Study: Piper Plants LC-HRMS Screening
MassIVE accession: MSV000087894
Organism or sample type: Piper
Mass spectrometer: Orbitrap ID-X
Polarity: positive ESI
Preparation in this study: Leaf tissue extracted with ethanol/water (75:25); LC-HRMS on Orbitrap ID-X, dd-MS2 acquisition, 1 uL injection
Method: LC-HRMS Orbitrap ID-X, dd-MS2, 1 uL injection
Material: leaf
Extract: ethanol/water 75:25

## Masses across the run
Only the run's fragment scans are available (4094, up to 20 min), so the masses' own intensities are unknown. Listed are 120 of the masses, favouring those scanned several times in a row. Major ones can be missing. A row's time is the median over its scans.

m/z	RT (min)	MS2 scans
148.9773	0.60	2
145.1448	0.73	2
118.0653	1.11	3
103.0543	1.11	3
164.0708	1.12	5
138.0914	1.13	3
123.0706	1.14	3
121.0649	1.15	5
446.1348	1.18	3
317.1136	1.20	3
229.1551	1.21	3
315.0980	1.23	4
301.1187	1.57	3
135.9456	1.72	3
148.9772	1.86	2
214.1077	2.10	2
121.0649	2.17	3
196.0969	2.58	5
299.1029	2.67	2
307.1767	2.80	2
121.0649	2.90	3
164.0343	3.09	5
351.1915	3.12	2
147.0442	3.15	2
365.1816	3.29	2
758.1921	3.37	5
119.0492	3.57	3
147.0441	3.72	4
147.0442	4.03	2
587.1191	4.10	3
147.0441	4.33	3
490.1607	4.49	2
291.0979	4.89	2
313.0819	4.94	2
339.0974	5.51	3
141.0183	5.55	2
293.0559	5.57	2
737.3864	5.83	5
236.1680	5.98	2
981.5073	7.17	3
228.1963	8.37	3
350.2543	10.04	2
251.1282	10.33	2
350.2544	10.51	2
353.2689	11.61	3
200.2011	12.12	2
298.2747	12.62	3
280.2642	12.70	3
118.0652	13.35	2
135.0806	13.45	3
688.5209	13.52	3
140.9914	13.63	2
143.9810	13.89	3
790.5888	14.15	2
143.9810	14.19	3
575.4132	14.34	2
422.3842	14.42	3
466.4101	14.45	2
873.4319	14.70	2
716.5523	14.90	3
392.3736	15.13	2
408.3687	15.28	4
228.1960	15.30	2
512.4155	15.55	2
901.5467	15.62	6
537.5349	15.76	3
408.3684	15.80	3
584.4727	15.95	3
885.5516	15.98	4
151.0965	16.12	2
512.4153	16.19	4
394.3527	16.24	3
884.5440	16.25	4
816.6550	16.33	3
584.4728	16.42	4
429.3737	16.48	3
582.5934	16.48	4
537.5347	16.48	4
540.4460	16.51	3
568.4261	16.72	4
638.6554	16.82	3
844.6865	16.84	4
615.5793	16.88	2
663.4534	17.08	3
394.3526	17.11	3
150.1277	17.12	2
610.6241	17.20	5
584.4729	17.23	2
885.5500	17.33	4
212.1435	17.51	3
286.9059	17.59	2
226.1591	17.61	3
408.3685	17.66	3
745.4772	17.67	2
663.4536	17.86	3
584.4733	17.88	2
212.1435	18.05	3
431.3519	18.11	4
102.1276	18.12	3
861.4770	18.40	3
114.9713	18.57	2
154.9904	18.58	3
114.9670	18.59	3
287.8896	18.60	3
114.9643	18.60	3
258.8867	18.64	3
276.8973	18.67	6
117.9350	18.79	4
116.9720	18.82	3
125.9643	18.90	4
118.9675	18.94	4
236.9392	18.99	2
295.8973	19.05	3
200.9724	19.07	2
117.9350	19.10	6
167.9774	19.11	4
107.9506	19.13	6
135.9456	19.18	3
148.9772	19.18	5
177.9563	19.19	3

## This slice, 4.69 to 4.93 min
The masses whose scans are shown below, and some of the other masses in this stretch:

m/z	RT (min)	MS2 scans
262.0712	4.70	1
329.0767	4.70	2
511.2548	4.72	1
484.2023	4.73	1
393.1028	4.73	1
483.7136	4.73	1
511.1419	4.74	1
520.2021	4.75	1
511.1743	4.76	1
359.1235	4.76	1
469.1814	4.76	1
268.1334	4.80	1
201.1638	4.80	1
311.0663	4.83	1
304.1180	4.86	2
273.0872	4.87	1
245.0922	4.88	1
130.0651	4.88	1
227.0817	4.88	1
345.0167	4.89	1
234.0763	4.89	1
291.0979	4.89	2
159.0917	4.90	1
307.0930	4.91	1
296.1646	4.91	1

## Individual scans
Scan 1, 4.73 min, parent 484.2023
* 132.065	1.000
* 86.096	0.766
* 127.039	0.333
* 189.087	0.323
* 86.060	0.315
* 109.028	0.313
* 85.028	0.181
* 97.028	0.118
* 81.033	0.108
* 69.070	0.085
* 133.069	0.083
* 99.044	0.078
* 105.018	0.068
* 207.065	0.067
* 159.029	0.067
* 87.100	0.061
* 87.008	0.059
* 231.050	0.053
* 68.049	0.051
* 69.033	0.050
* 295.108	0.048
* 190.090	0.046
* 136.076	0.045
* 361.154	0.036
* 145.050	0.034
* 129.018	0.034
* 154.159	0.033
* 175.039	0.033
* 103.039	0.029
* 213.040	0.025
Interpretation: Ion formula probably C19H34NO13+.
Peaks: 69.033: C4H5O+ | 69.070: C5H9+ | 81.033: C5H5O+ | 85.028: C4H5O2+ | 87.008: C3H3O3+ | 97.028: C5H5O2+ | 99.044: C5H7O2+ | 105.018: C3H5O4+ | 109.028: C6H5O2+ | 127.039: C6H7O3+ | 159.029: C6H7O5+ | 207.065: C11H11O4+ | 231.050: C9H11O7+

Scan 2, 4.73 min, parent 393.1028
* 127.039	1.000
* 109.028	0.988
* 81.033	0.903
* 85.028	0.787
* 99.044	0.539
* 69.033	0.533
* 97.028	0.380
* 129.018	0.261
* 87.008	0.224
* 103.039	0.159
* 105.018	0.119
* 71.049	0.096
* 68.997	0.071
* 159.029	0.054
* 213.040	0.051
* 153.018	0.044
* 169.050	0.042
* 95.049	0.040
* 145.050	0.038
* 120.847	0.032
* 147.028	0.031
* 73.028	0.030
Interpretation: The ion is C15H21O12+.
Peaks: 68.997: C3HO2+ | 69.033: C4H5O+ | 71.049: C4H7O+ | 81.033: C5H5O+ | 85.028: C4H5O2+ | 87.008: C3H3O3+ | 95.049: C6H7O+ | 97.028: C5H5O2+ | 99.044: C5H7O2+ | 103.039: C4H7O3+ | 105.018: C3H5O4+ | 109.028: C6H5O2+ | 127.039: C6H7O3+ | 129.018: C5H5O4+ | 153.018: C7H5O4+ | 159.029: C6H7O5+ | 169.050: C8H9O4+ | 213.040: C9H9O6+

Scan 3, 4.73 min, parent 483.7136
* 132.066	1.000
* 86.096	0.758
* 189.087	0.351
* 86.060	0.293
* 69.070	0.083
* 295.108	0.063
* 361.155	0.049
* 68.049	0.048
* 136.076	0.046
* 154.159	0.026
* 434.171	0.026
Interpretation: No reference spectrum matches. No confident formula. Small ions: 132.066 C5H10NO3+, 86.096 C5H12N+, 86.060 C4H8NO+, 69.070 C5H9+. Often a marker: 86.096 (leucine or isoleucine immonium); isomers are possible.

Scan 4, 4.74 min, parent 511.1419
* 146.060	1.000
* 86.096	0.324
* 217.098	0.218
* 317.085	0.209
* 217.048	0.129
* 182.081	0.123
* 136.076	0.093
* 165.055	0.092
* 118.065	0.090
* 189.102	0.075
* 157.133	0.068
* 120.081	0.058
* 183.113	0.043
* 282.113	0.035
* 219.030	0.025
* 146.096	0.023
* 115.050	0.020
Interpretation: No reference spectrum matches. No confident formula. Small ions: 157.133 C8H17N2O+, 136.076 C8H10NO+, 120.081 C8H10N+, 118.065 C8H8N+, 86.096 C5H12N+. Often a marker: 86.096 (leucine or isoleucine immonium); isomers are possible.

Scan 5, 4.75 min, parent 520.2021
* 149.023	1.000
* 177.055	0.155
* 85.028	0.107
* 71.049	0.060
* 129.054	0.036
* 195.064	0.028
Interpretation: Likely formula C22H30O13 ([M+NH4]+, ion C22H34NO13+).
Peaks: 71.049: C4H7O+ | 85.028: C4H5O2+ | 149.023: C8H5O3+ | 177.055: C10H9O3+

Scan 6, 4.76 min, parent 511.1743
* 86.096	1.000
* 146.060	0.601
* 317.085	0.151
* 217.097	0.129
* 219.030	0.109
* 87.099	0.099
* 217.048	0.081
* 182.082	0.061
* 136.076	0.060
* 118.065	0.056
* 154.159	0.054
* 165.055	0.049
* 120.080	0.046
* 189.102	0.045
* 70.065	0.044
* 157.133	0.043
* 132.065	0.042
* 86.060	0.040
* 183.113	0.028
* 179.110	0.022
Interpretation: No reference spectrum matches. No confident formula. Small ions: 154.159 C10H20N+, 136.076 C8H10NO+, 118.065 C8H8N+, 86.096 C5H12N+. Often a marker: 86.096 (leucine or isoleucine immonium); isomers are possible.

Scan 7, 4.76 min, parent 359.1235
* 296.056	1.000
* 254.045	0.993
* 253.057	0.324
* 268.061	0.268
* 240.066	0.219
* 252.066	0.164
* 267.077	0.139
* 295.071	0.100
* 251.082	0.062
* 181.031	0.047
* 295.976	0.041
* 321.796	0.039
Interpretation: Likely formula C18H18N2O6 ([M+H]+, ion C18H19N2O6+).
Peaks: 240.066: C14H10NO3+ | 251.082: C15H11N2O2+ | 252.066: C15H10NO3+ | 253.057: C11H11NO6+• | 254.045: C14H8NO4+ | 267.077: C15H11N2O3+ | 268.061: C15H10NO4+ | 295.071: C16H11N2O4+

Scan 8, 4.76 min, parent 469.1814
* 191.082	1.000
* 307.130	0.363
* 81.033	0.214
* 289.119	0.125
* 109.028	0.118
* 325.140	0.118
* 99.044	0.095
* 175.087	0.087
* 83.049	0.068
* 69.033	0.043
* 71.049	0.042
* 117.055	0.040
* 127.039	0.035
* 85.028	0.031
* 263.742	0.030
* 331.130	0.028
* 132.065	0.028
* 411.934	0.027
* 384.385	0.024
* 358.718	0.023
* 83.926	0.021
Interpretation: Ion formula probably C21H29N2O10+.
Peaks: 69.033: C4H5O+ | 71.049: C4H7O+ | 81.033: C5H5O+ | 83.049: C5H7O+ | 99.044: C5H7O2+ | 109.028: C6H5O2+ | 175.087: C10H11N2O+ | 191.082: C10H11N2O2+ | 289.119: C15H17N2O4+

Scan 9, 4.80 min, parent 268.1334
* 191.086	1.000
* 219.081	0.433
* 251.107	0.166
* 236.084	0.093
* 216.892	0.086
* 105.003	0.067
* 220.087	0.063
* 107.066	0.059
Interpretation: The ion is C17H18NO2+.
Peaks: 191.086: C15H11+ | 219.081: C16H11O+ | 251.107: C17H15O2+

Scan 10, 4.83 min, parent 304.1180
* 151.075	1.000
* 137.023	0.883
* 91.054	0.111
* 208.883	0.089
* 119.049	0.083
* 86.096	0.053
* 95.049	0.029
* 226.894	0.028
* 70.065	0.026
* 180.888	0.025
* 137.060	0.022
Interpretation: The ion is C16H18NO5+.
Peaks: 86.096: C5H12N+ | 91.054: C7H7+ | 119.049: C8H7O+ | 137.023: C7H5O3+ | 151.075: C9H11O2+

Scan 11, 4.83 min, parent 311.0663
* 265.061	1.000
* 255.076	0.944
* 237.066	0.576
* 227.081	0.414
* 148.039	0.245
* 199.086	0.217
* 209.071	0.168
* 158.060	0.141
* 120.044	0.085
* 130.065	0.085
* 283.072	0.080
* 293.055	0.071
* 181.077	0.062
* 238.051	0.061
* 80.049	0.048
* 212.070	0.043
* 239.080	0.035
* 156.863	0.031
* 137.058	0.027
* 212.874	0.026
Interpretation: The ion is C16H11N2O5+.
Peaks: 120.044: C7H6NO+ | 148.039: C8H6NO2+ | 158.060: C10H8NO+ | 181.077: C12H9N2+ | 209.071: C13H9N2O+ | 212.070: C13H10NO2+ | 227.081: C13H11N2O2+ | 237.066: C14H9N2O2+ | 238.051: C14H8NO3+ | 255.076: C14H11N2O3+ | 265.061: C15H9N2O3+ | 283.072: C15H11N2O4+ | 293.055: C16H9N2O4+

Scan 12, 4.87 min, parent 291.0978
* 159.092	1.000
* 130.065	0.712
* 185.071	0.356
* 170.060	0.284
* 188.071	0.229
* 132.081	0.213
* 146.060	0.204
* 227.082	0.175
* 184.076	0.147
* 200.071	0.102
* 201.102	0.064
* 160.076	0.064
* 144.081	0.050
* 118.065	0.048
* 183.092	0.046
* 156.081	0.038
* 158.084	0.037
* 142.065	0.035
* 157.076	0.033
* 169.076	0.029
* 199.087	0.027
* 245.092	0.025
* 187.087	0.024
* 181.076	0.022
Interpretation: Tentatively Malonyltryptophan, O=C(O)CC(=O)NC(Cc1c[nH]c2ccccc12)C(=O)O (C14H14N2O5, [M+H]+). Likely class: Carboxylic acids and derivatives.
Structure candidates for C14H14N2O5 [M+H]+, most likely first: 67% Malonyltryptophan, O=C(O)CC(=O)NC(Cc1c[nH]c2ccccc12)C(=O)O | 33% something else
Peaks: 118.065: C8H8N+ | 130.065: C9H8N+ | 132.081: C9H10N+ | 144.081: C10H10N+ | 146.060: C9H8NO+ | 159.092: C10H11N2+ | 160.076: C10H10NO+ | 170.060: C11H8NO+ | 183.092: C12H11N2+ | 184.076: C12H10NO+ | 185.071: C11H9N2O+ | 188.071: C11H10NO2+ | 200.071: C12H10NO2+ | 201.102: C12H13N2O+ | 227.082: C13H11N2O2+

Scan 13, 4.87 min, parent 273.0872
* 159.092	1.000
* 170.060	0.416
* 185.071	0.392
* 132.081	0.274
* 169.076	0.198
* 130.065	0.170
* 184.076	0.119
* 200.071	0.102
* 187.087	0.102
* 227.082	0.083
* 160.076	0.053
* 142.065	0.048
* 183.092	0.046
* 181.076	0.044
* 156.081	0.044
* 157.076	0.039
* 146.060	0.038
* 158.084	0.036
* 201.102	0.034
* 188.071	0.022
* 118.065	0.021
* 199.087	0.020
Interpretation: Comes out with scan 12, and together they fit one molecule, C14H14N2O5, as [M+H]+ there and [M+H-H2O]+ here. That would make the ion C14H13N2O4+.
Peaks: 130.065: C9H8N+ | 132.081: C9H10N+ | 142.065: C10H8N+ | 156.081: C11H10N+ | 159.092: C10H11N2+ | 160.076: C10H10NO+ | 169.076: C11H9N2+ | 170.060: C11H8NO+ | 181.076: C12H9N2+ | 183.092: C12H11N2+ | 184.076: C12H10NO+ | 185.071: C11H9N2O+ | 187.087: C11H11N2O+ | 200.071: C12H10NO2+ | 227.082: C13H11N2O2+

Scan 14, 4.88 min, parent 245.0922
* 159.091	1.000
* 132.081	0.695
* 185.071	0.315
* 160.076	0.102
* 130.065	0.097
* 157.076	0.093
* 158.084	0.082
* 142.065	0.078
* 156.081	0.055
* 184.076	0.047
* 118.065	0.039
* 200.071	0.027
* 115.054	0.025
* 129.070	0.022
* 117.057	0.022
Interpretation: The ion is C13H13N2O3+. Likely class: Indoles and derivatives.
Peaks: 130.065: C9H8N+ | 132.081: C9H10N+ | 142.065: C10H8N+ | 156.081: C11H10N+ | 157.076: C10H9N2+ | 159.091: C10H11N2+ | 160.076: C10H10NO+ | 184.076: C12H10NO+ | 185.071: C11H9N2O+

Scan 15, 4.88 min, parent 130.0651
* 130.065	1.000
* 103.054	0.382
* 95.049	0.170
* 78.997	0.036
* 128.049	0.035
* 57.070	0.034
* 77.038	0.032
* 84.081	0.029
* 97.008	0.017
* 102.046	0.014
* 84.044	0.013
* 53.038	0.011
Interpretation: C9H7N, seen as [M+H]+. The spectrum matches Quinoline, c1ccc2ncccc2c1 (MSI level 2). The spectrum does not separate it from Isoquinoline (c1ccc2cnccc2c1). Compound class: Organoheterocyclic compounds > Quinolines and derivatives.
Peaks: 77.038: C6H5+ | 103.054: C8H7+ | 130.065: C9H8N+ precursor

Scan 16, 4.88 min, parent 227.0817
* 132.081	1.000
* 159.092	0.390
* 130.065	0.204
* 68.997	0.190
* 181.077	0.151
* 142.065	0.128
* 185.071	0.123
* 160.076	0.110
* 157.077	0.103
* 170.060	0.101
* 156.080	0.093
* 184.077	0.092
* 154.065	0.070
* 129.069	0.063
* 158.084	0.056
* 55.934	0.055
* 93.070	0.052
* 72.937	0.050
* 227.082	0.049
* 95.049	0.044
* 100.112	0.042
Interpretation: The ion is C13H11N2O2+.
Peaks: 68.997: C3HO2+ | 95.049: C6H7O+ | 129.069: C10H9+ | 130.065: C9H8N+ | 142.065: C10H8N+ | 154.065: C11H8N+ | 156.080: C11H10N+ | 157.077: C10H9N2+ | 160.076: C10H10NO+ | 170.060: C11H8NO+ | 181.077: C12H9N2+ | 185.071: C11H9N2O+ | 227.082: C13H11N2O2+ precursor

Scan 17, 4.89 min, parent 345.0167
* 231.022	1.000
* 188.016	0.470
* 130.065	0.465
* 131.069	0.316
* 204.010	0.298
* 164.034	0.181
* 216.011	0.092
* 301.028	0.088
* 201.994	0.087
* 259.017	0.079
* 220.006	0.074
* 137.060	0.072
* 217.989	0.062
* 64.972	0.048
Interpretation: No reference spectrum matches. No confident formula. Small ions: 137.060 C8H9O2+, 130.065 C9H8N+. Often a marker: 130.065 (indole methylene); isomers are possible.

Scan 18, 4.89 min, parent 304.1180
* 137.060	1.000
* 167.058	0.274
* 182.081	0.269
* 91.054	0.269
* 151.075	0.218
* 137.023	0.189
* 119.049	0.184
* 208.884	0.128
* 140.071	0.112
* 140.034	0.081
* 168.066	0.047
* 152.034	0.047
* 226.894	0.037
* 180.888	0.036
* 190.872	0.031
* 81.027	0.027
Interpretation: Likely formula C16H17NO5 ([M+H]+, ion C16H18NO5+).
Peaks: 91.054: C7H7+ | 119.049: C8H7O+ | 137.023: C7H5O3+ | 137.060: C8H9O2+ | 140.034: C6H6NO3+ | 140.071: C7H10NO2+ | 151.075: C9H11O2+ | 152.034: C7H6NO3+ | 167.058: C8H9NO3+• | 168.066: C8H10NO3+ | 182.081: C9H12NO3+

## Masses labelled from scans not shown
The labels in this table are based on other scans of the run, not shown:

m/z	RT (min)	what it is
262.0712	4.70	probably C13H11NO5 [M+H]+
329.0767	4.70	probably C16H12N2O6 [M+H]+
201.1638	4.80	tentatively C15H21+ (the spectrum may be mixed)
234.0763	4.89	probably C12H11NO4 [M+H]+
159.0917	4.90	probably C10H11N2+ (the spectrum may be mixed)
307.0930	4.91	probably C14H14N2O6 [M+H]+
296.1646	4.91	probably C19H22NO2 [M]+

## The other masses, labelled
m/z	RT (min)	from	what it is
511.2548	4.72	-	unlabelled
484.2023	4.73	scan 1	tentatively C19H34NO13+
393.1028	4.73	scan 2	C15H21O12+
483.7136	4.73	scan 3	unlabelled
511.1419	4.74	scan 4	unlabelled
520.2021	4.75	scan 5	probably C22H30O13 [M+NH4]+
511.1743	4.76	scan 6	unlabelled
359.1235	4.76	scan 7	probably C18H18N2O6 [M+H]+
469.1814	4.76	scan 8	tentatively C21H29N2O10+
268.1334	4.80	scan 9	C17H18NO2+
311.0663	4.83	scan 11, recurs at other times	C16H11N2O5+ (perhaps background, or a peak's tail)
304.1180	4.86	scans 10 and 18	probably C16H17NO5 [M+H]+
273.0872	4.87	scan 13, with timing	probably [M+H-H2O]+ of the molecule that gives 291.0979 (tentatively Malonyltryptophan)
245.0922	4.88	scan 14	C13H13N2O3+
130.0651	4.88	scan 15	putatively Quinoline or an isomer, C9H7N [M+H]+
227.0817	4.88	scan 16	C13H11N2O2+
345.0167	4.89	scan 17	unlabelled
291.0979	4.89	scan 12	tentatively Malonyltryptophan, C14H14N2O5 [M+H]+

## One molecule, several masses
- At 4.89 min, 2 masses probably come from one molecule, tentatively Malonyltryptophan (C14H14N2O5): 291.0979 [M+H]+ and 273.0872 [M+H-H2O]+.